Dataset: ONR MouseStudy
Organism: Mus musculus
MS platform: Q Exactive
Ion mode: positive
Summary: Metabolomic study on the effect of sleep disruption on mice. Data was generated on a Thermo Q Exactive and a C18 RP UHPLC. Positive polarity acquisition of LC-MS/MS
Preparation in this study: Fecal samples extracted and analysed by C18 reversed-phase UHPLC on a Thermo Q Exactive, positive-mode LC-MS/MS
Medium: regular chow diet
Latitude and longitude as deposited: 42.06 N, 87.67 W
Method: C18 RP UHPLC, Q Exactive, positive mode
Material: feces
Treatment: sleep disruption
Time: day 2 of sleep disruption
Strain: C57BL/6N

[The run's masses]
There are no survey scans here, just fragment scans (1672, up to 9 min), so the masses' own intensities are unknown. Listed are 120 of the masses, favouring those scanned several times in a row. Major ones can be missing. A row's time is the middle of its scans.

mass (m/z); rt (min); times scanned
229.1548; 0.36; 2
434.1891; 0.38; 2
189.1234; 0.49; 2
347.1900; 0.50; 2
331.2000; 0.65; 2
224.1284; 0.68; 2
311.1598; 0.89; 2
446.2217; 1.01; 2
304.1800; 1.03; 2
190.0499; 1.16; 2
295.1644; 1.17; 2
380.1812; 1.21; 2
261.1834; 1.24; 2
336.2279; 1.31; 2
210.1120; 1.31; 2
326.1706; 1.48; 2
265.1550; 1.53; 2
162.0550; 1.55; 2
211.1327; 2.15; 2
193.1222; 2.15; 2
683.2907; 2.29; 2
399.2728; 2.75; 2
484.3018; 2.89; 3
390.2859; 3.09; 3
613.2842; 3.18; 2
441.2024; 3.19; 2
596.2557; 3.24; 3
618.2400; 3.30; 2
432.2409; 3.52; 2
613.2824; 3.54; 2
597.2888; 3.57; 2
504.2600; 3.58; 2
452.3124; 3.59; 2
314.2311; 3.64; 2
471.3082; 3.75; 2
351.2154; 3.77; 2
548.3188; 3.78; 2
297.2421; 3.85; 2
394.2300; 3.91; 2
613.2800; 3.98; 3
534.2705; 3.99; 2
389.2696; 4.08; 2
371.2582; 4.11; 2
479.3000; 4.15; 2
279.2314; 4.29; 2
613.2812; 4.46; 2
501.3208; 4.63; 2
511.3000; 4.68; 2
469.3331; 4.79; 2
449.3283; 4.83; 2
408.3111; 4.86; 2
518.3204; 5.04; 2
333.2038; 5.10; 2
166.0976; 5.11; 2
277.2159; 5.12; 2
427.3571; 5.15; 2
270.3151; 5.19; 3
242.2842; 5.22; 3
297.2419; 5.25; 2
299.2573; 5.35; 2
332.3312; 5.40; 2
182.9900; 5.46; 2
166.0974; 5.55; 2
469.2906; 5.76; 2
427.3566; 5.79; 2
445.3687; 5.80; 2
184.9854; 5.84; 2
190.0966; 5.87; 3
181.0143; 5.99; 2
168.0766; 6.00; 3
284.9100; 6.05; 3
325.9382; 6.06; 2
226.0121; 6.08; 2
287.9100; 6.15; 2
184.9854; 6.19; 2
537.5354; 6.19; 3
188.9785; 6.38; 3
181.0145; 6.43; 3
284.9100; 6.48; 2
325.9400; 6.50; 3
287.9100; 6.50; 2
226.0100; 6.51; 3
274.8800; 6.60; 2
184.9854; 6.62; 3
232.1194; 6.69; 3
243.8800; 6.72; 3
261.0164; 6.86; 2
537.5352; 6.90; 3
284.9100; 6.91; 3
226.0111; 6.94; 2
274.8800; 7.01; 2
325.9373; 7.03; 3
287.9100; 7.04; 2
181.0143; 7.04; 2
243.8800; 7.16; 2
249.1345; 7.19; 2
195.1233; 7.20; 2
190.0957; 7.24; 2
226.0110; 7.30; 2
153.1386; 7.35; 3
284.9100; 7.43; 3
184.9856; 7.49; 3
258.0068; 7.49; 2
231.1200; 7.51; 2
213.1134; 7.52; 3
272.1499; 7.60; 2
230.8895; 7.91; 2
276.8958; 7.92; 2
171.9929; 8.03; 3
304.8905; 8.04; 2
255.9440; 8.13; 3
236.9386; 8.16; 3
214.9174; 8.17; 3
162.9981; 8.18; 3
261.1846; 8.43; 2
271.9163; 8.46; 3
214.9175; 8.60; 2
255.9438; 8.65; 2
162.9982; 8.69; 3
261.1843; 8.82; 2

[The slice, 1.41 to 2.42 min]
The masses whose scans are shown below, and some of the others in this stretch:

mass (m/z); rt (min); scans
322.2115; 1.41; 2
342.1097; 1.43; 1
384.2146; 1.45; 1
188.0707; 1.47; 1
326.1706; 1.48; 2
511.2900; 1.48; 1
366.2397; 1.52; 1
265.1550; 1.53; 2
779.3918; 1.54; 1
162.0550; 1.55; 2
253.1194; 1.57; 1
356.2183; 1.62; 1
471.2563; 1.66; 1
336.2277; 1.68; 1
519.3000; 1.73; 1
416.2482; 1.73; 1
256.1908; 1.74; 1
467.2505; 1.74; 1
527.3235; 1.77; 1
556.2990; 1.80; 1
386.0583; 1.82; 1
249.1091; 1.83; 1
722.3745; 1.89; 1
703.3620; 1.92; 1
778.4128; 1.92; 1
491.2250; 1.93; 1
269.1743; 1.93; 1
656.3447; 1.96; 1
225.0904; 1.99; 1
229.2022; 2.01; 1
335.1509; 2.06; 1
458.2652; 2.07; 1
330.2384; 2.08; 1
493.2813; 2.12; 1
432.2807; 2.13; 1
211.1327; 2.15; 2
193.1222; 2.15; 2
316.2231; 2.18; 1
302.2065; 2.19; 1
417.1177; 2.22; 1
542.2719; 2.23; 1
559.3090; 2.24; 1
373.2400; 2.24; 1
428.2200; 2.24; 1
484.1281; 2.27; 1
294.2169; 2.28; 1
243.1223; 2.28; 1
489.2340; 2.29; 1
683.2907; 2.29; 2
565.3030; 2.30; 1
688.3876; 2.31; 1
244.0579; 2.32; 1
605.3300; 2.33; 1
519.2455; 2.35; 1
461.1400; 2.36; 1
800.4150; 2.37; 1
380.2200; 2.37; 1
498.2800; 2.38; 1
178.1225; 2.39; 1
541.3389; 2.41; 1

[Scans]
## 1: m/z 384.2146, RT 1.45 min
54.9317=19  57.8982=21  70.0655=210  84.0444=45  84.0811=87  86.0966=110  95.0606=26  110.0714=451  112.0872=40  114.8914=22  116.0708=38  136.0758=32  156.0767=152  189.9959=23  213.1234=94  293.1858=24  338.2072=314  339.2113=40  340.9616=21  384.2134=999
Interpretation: C18H30N3O6+; most likely C18H29N3O6 as [M+H]+. No structure assigned. (p = 0.72).
Peaks:
  m/z 384.2134 precursor
  m/z 338.2072 C17H28N3O4+ loss of CH2O2
  m/z 293.1858 C16H25N2O3+ loss of C2H5NO3
  m/z 213.1234 C10H17N2O3+ loss of C8H13NO3
  m/z 156.0767 C6H10N3O2+
  m/z 136.0758 C8H10NO+
  m/z 116.0708 C5H10NO2+
  m/z 112.0872 C5H10N3+
  m/z 110.0714 C5H8N3+
  m/z 95.0606 C5H7N2+
  m/z 86.0966 C5H12N+
  m/z 84.0811 C5H10N+
  m/z 84.0444 C4H6NO+
  m/z 70.0655 C4H8N+
Structure candidates for C18H29N3O6 [M+H]+, most likely first:
  0.19 CCCNC(=O)C1OC1C(=O)NC(C(=O)N1CCCC1C(=O)O)C(C)CC
  0.81 something else

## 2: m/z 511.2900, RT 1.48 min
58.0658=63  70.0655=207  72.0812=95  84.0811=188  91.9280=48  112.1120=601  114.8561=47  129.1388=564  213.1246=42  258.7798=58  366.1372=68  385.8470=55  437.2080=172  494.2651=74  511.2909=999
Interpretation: Tentative composition C28H39N4O5+. Another ion of the same compound would help confirm this. (p = 0.63).
Peaks:
  m/z 511.2909 precursor
  m/z 494.2651 C28H36N3O5+ loss of NH3
  m/z 437.2080 C25H29N2O5+ loss of C3H10N2
  m/z 213.1246 C10H17N2O3+
  m/z 129.1388 C7H17N2+
  m/z 112.1120 C7H14N+
  m/z 84.0811 C5H10N+
  m/z 72.0812 C4H10N+
  m/z 70.0655 C4H8N+
  m/z 58.0658 C3H8N+

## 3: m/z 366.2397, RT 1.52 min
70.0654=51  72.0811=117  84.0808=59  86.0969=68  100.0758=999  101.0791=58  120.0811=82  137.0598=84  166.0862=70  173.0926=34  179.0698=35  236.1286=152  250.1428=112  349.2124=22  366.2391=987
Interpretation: C19H32N3O4+; most likely C19H31N3O4 as [M+H]+. No structure assigned. (p = 0.90).
Peaks:
  m/z 366.2391 precursor
  m/z 250.1428 C14H20NO3+ loss of C5H12N2O
  m/z 236.1286 C13H18NO3+ loss of C6H14N2O
  m/z 166.0862 C9H12NO2+
  m/z 137.0598 C8H9O2+
  m/z 120.0811 C8H10N+
  m/z 100.0758 C5H10NO+
  m/z 86.0969 C5H12N+
  m/z 84.0808 C5H10N+
  m/z 72.0811 C4H10N+
  m/z 70.0654 C4H8N+
Structure candidates for C19H31N3O4 [M+H]+, most likely first:
  0.19 COc1cc(CCC(=O)NCCCCNCCCNC(C)=O)ccc1O (in silico)
  0.81 something else

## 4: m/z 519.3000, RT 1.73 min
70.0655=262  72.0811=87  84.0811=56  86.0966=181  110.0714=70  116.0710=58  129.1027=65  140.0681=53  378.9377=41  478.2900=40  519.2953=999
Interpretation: By mass alone: 116.0710 C5H10NO2+, 86.0966 C5H12N+, 84.0811 C5H10N+, 72.0811 C4H10N+, 70.0655 C4H8N+.

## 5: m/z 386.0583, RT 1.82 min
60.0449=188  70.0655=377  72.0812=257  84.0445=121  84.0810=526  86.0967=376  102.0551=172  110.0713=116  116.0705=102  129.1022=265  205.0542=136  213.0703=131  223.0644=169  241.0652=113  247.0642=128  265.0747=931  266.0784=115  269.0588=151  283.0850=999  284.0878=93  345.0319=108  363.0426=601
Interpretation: By mass alone: 116.0705 C5H10NO2+, 102.0551 C4H8NO2+, 86.0967 C5H12N+, 84.0810 C5H10N+, 84.0445 C4H6NO+, 72.0812 C4H10N+, 70.0655 C4H8N+, 60.0449 C2H6NO+.

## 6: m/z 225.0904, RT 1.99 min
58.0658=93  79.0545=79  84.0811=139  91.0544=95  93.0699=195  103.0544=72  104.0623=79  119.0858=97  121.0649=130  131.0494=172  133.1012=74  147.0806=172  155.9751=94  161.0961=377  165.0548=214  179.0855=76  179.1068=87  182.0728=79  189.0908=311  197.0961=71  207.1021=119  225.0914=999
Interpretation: Mass differences fit CO to 197.0961, CH2O2 to 179.0855. By mass alone: 133.1012 C10H13+, 119.0858 C9H11+, 103.0544 C8H7+, 93.0699 C7H9+, 91.0544 C7H7+, 84.0811 C5H10N+, 79.0545 C6H7+, 58.0658 C3H8N+.

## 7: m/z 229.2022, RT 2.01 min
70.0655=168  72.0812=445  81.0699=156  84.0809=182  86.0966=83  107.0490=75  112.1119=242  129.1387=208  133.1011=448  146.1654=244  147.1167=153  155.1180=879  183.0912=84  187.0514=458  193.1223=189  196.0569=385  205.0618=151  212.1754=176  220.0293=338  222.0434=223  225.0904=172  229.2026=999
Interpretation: C11H25N4O+; most likely C11H24N4O as [M+H]+. No structure assigned. A better scan would help confirm this. (p = 0.85).
Peaks:
  m/z 229.2026 precursor
  m/z 212.1754 C11H22N3O+ loss of NH3
  m/z 155.1180 C8H15N2O+ loss of C3H10N2
  m/z 146.1654 C7H20N3+ loss of C4H5NO
  m/z 129.1387 C7H17N2+ loss of C4H8N2O
  m/z 112.1119 C7H14N+ loss of C4H11N3O
  m/z 107.0490 C7H7O+
  m/z 86.0966 C5H12N+ loss of C6H13N3O
  m/z 84.0809 C5H10N+ loss of C6H15N3O
  m/z 81.0699 C6H9+ loss of C5H16N4O
  m/z 72.0812 C4H10N+ loss of C7H15N3O
  m/z 70.0655 C4H8N+ loss of C7H17N3O
Structure candidates for C11H24N4O [M+H]+, most likely first:
  0.14 NCCCNCCCCN1CCCNC1=O (in silico)
  0.03 N-(3-aminopropyl)-N'-(3-isocyanatopropyl)butane-1,4-diamine, NCCCNCCCCNCCCN=C=O
  0.83 something else

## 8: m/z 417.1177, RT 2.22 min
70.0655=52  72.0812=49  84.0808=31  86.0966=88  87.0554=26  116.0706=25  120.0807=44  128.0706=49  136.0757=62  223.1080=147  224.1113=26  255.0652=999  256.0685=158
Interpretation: Mass differences fit C6H10O5 to 255.0652. By mass alone: 86.0966 C5H12N+, 70.0655 C4H8N+.

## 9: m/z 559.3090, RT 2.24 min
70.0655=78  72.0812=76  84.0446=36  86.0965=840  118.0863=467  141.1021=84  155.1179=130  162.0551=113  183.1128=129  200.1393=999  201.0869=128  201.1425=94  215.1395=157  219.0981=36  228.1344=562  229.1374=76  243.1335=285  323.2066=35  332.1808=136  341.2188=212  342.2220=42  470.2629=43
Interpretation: C24H43N6O9+; most likely C24H42N6O9 as [M+H]+. No structure assigned. (p = 0.89).
Peaks:
  m/z 470.2629 C21H36N5O7+ loss of C3H7NO2
  m/z 332.1808 C14H26N3O6+
  m/z 243.1335 C11H19N2O4+
  m/z 228.1344 C10H18N3O3+
  m/z 215.1395 C10H19N2O3+
  m/z 201.0869 C8H13N2O4+
  m/z 200.1393 C9H18N3O2+
  m/z 183.1128 C9H15N2O2+
  m/z 162.0551 C9H8NO2+
  m/z 155.1179 C8H15N2O+
  m/z 141.1021 C7H13N2O+
  m/z 118.0863 C5H12NO2+
  m/z 86.0965 C5H12N+
  m/z 72.0812 C4H10N+
  m/z 70.0655 C4H8N+

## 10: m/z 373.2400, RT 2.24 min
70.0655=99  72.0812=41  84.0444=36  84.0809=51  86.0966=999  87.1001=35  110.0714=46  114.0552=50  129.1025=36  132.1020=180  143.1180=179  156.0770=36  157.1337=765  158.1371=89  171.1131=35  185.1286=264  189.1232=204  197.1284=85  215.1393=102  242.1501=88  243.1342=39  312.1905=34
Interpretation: By mass alone: 114.0552 C5H8NO2+, 86.0966 C5H12N+, 84.0809 C5H10N+, 70.0655 C4H8N+.

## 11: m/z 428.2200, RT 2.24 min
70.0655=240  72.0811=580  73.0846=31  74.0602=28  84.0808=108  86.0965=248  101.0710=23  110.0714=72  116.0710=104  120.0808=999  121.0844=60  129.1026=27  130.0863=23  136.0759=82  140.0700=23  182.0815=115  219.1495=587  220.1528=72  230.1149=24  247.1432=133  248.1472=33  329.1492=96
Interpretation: Tentatively Val-Phe-Tyr, CC(C)C(N)C(=O)NC(Cc1ccccc1)C(=O)NC(Cc1ccc(O)cc1)C(=O)O or a related isomer (C23H29N3O5, [M+H]+). (p = 0.64).
Peaks:
  m/z 329.1492 C18H21N2O4+ loss of C5H9NO
  m/z 247.1432 C14H19N2O2+ loss of C9H11NO3
  m/z 219.1495 C13H19N2O+
  m/z 182.0815 C9H12NO3+
  m/z 136.0759 C8H10NO+
  m/z 120.0808 C8H10N+
  m/z 116.0710 C5H10NO2+
  m/z 110.0714 C5H8N3+
  m/z 86.0965 C5H12N+
  m/z 84.0808 C5H10N+
  m/z 72.0811 C4H10N+
  m/z 70.0655 C4H8N+

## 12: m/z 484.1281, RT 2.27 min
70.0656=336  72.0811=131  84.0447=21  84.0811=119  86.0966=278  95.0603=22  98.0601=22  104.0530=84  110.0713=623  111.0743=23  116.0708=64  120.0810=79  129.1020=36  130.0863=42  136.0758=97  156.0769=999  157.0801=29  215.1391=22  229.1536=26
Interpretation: By mass alone: 120.0810 C8H10N+, 116.0708 C5H10NO2+, 86.0966 C5H12N+, 84.0811 C5H10N+, 72.0811 C4H10N+, 70.0656 C4H8N+.

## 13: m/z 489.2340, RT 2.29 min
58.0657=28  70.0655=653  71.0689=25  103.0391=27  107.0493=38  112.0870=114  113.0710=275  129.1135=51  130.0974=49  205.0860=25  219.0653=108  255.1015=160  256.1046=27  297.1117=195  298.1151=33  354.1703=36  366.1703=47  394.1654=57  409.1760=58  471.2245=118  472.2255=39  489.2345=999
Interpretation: C24H33N4O7+; most likely C24H32N4O7 as [M+H]+. No structure assigned. A better scan would help confirm this. (p = 0.71).
Peaks:
  m/z 489.2345 precursor
  m/z 471.2245 C24H31N4O6+ loss of H2O
  m/z 409.1760 C23H25N2O5+
  m/z 394.1654 C23H24NO5+
  m/z 366.1703 C22H24NO4+ loss of C2H9N3O3
  m/z 354.1703 C21H24NO4+ loss of C3H9N3O3
  m/z 297.1117 C18H17O4+ loss of C6H16N4O3
  m/z 255.1015 C16H15O3+
  m/z 130.0974 C5H12N3O+
  m/z 129.1135 C5H13N4+
  m/z 113.0710 C5H9N2O+
  m/z 112.0870 C5H10N3+
  m/z 107.0493 C7H7O+
  m/z 103.0391 C4H7O3+
  m/z 70.0655 C4H8N+
  m/z 58.0657 C3H8N+

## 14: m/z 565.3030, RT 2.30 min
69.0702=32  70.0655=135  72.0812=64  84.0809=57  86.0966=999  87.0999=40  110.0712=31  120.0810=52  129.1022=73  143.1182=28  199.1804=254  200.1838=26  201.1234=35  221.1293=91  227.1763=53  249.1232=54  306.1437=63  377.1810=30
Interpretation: By mass alone: 120.0810 C8H10N+, 86.0966 C5H12N+, 84.0809 C5H10N+, 72.0812 C4H10N+, 70.0655 C4H8N+.

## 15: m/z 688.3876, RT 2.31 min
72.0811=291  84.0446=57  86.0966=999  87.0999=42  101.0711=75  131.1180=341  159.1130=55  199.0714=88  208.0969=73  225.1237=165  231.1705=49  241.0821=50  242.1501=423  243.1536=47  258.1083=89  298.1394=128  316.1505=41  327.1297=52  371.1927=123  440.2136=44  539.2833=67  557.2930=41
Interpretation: C30H54N7O11+; most likely C30H53N7O11 as [M+H]+. No structure assigned. (p = 0.76). Likely class: Carboxylic acids and derivatives.
Peaks:
  m/z 242.1501 C11H20N3O3+
  m/z 231.1705 C11H23N2O3+
  m/z 225.1237 C11H17N2O3+
  m/z 208.0969 C11H14NO3+
  m/z 159.1130 C7H15N2O2+
  m/z 131.1180 C6H15N2O+
  m/z 101.0711 C4H9N2O+
  m/z 86.0966 C5H12N+
  m/z 84.0446 C4H6NO+
  m/z 72.0811 C4H10N+

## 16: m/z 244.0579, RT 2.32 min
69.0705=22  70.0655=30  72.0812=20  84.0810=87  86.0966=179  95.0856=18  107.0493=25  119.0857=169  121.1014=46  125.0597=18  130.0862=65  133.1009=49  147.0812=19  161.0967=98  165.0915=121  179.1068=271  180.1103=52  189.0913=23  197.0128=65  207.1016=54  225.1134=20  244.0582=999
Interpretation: Ion formula C11H11NNaO4+; adduct and structure open. Another ion of the same compound would help confirm this.

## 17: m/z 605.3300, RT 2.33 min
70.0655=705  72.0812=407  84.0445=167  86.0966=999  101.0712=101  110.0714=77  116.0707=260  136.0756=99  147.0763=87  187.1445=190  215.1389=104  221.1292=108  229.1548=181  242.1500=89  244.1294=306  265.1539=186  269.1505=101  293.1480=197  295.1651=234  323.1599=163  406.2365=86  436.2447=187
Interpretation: By mass alone: 147.0763 C5H11N2O3+, 116.0707 C5H10NO2+, 101.0712 C4H9N2O+, 86.0966 C5H12N+, 84.0445 C4H6NO+, 72.0812 C4H10N+, 70.0655 C4H8N+.

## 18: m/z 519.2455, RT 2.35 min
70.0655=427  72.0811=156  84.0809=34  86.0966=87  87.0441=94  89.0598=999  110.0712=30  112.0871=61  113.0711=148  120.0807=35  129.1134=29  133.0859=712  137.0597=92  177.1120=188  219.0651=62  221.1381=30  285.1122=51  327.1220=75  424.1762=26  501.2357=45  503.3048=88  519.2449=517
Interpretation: By mass alone: 113.0711 C5H9N2O+, 89.0598 C4H9O2+, 87.0441 C4H7O2+, 86.0966 C5H12N+, 72.0811 C4H10N+, 70.0655 C4H8N+. Tentative formulas, best first: C25H35N4O8+ 0.14.

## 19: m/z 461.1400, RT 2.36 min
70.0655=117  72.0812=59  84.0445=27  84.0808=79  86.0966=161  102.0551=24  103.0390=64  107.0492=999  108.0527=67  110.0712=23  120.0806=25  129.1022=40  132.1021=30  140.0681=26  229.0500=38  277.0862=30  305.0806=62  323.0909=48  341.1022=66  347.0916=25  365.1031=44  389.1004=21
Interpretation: By mass alone: 103.0390 C4H7O3+, 86.0966 C5H12N+, 84.0808 C5H10N+, 72.0812 C4H10N+, 70.0655 C4H8N+.

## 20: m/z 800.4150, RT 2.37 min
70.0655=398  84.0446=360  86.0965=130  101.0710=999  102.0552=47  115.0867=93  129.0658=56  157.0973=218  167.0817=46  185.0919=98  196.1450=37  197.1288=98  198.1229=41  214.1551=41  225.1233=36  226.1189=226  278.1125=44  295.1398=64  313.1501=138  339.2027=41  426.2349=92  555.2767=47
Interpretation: C34H58N9O13+; most likely C34H57N9O13 as [M+H]+. No structure assigned. (p = 0.77).
Peaks:
  m/z 226.1189 C10H16N3O3+
  m/z 214.1551 C10H20N3O2+
  m/z 198.1229 C9H16N3O2+
  m/z 197.1288 C10H17N2O2+
  m/z 185.0919 C8H13N2O3+
  m/z 167.0817 C8H11N2O2+
  m/z 157.0973 C7H13N2O2+
  m/z 129.0658 C5H9N2O2+
  m/z 115.0867 C5H11N2O+
  m/z 102.0552 C4H8NO2+
  m/z 101.0710 C4H9N2O+
  m/z 86.0965 C5H12N+
  m/z 84.0446 C4H6NO+
  m/z 70.0655 C4H8N+

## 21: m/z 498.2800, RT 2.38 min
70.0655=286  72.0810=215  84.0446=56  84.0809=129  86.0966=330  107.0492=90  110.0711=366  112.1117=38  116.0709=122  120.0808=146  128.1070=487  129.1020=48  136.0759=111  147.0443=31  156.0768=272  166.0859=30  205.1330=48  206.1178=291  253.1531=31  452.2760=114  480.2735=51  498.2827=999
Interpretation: Mass differences fit CH2O2 to 452.2760. By mass alone: 120.0808 C8H10N+, 116.0709 C5H10NO2+, 112.1117 C7H14N+, 86.0966 C5H12N+, 84.0809 C5H10N+, 84.0446 C4H6NO+, 72.0810 C4H10N+, 70.0655 C4H8N+. Tentative formulas, best first: C24H40N3O8+ 0.36; C28H40N3O3S+ 0.11.

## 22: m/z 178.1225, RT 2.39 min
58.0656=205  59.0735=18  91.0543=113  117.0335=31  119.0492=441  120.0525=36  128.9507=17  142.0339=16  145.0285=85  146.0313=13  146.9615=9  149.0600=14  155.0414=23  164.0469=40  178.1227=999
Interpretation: C11H16NO+; most likely C11H16NO as [M]+. No structure assigned. A better scan would help confirm this. (p = 0.77).
Peaks:
  m/z 178.1227 precursor
  m/z 119.0492 C8H7O+ loss of C3H9N
  m/z 91.0543 C7H7+ loss of C4H9NO
  m/z 58.0656 C3H8N+ loss of C8H8O
Structure candidates for C11H16NO [M]+, most likely first:
  0.23 (3-formylphenyl)methyl-trimethylazanium, C[N+](C)(C)Cc1cccc(C=O)c1
  0.13 trimethyl(phenacyl)azanium, C[N+](C)(C)CC(=O)c1ccccc1
  0.08 (2-formylphenyl)methyl-trimethylazanium, C[N+](C)(C)Cc1ccccc1C=O
  0.03 (4-formylphenyl)methyl-trimethylazanium, C[N+](C)(C)Cc1ccc(C=O)cc1
  0.53 something else

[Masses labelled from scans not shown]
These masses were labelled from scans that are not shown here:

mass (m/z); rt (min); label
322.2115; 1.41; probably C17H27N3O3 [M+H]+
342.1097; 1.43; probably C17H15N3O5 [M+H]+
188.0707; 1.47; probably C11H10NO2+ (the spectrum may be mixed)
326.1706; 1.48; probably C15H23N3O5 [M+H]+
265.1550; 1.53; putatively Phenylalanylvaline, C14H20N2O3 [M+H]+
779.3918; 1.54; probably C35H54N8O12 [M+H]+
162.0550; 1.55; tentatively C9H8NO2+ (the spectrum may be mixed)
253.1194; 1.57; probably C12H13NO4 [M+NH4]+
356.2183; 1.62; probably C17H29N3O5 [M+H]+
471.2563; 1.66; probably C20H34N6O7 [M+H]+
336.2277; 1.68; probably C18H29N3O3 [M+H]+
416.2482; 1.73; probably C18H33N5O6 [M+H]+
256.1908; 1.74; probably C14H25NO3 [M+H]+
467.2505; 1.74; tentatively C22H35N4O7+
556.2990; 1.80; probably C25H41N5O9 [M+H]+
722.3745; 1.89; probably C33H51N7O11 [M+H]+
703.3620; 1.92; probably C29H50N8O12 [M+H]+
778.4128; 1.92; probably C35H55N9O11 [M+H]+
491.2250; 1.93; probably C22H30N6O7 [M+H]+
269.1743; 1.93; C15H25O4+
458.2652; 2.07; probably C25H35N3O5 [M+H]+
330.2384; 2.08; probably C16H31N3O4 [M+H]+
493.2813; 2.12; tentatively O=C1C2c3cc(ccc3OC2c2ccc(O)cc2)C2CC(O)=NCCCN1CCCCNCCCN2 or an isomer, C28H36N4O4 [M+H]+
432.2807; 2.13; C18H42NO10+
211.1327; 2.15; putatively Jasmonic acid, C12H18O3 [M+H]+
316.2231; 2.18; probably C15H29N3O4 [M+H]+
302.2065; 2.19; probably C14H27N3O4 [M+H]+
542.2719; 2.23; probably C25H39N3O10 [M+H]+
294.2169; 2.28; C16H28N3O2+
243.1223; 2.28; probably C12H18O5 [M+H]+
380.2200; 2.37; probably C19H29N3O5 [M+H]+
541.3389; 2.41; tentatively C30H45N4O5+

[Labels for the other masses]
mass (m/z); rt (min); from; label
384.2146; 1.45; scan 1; probably C18H29N3O6 [M+H]+
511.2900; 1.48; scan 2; tentatively C28H39N4O5+
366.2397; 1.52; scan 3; probably C19H31N3O4 [M+H]+
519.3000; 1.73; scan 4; unknown
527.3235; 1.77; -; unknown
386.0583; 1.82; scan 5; unknown
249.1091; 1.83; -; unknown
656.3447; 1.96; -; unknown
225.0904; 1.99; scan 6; unknown
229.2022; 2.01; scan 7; probably C11H24N4O [M+H]+
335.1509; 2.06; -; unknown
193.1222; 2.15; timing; probably [M+H-H2O]+ of the molecule that gives 211.1327 (putatively Jasmonic acid)
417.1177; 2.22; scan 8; unknown
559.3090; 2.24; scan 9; probably C24H42N6O9 [M+H]+
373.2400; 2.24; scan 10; unknown
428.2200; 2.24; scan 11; tentatively Val-Phe-Tyr or an isomer, C23H29N3O5 [M+H]+
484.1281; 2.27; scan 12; unknown
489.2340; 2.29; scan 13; probably C24H32N4O7 [M+H]+
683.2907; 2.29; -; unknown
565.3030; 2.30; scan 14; unknown
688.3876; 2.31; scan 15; probably C30H53N7O11 [M+H]+
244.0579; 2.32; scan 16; probably C11H11NNaO4+
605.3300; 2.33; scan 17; unknown
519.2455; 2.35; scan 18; unknown
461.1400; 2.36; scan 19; unknown
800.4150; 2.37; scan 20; probably C34H57N9O13 [M+H]+
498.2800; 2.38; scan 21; unknown
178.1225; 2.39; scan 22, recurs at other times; probably C11H16NO [M]+ (perhaps background, or a peak's tail)

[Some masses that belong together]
- At 2.15 min, 2 masses probably come from one molecule, putatively Jasmonic acid (C12H18O3): 211.1327 [M+H]+ and 193.1222 [M+H-H2O]+.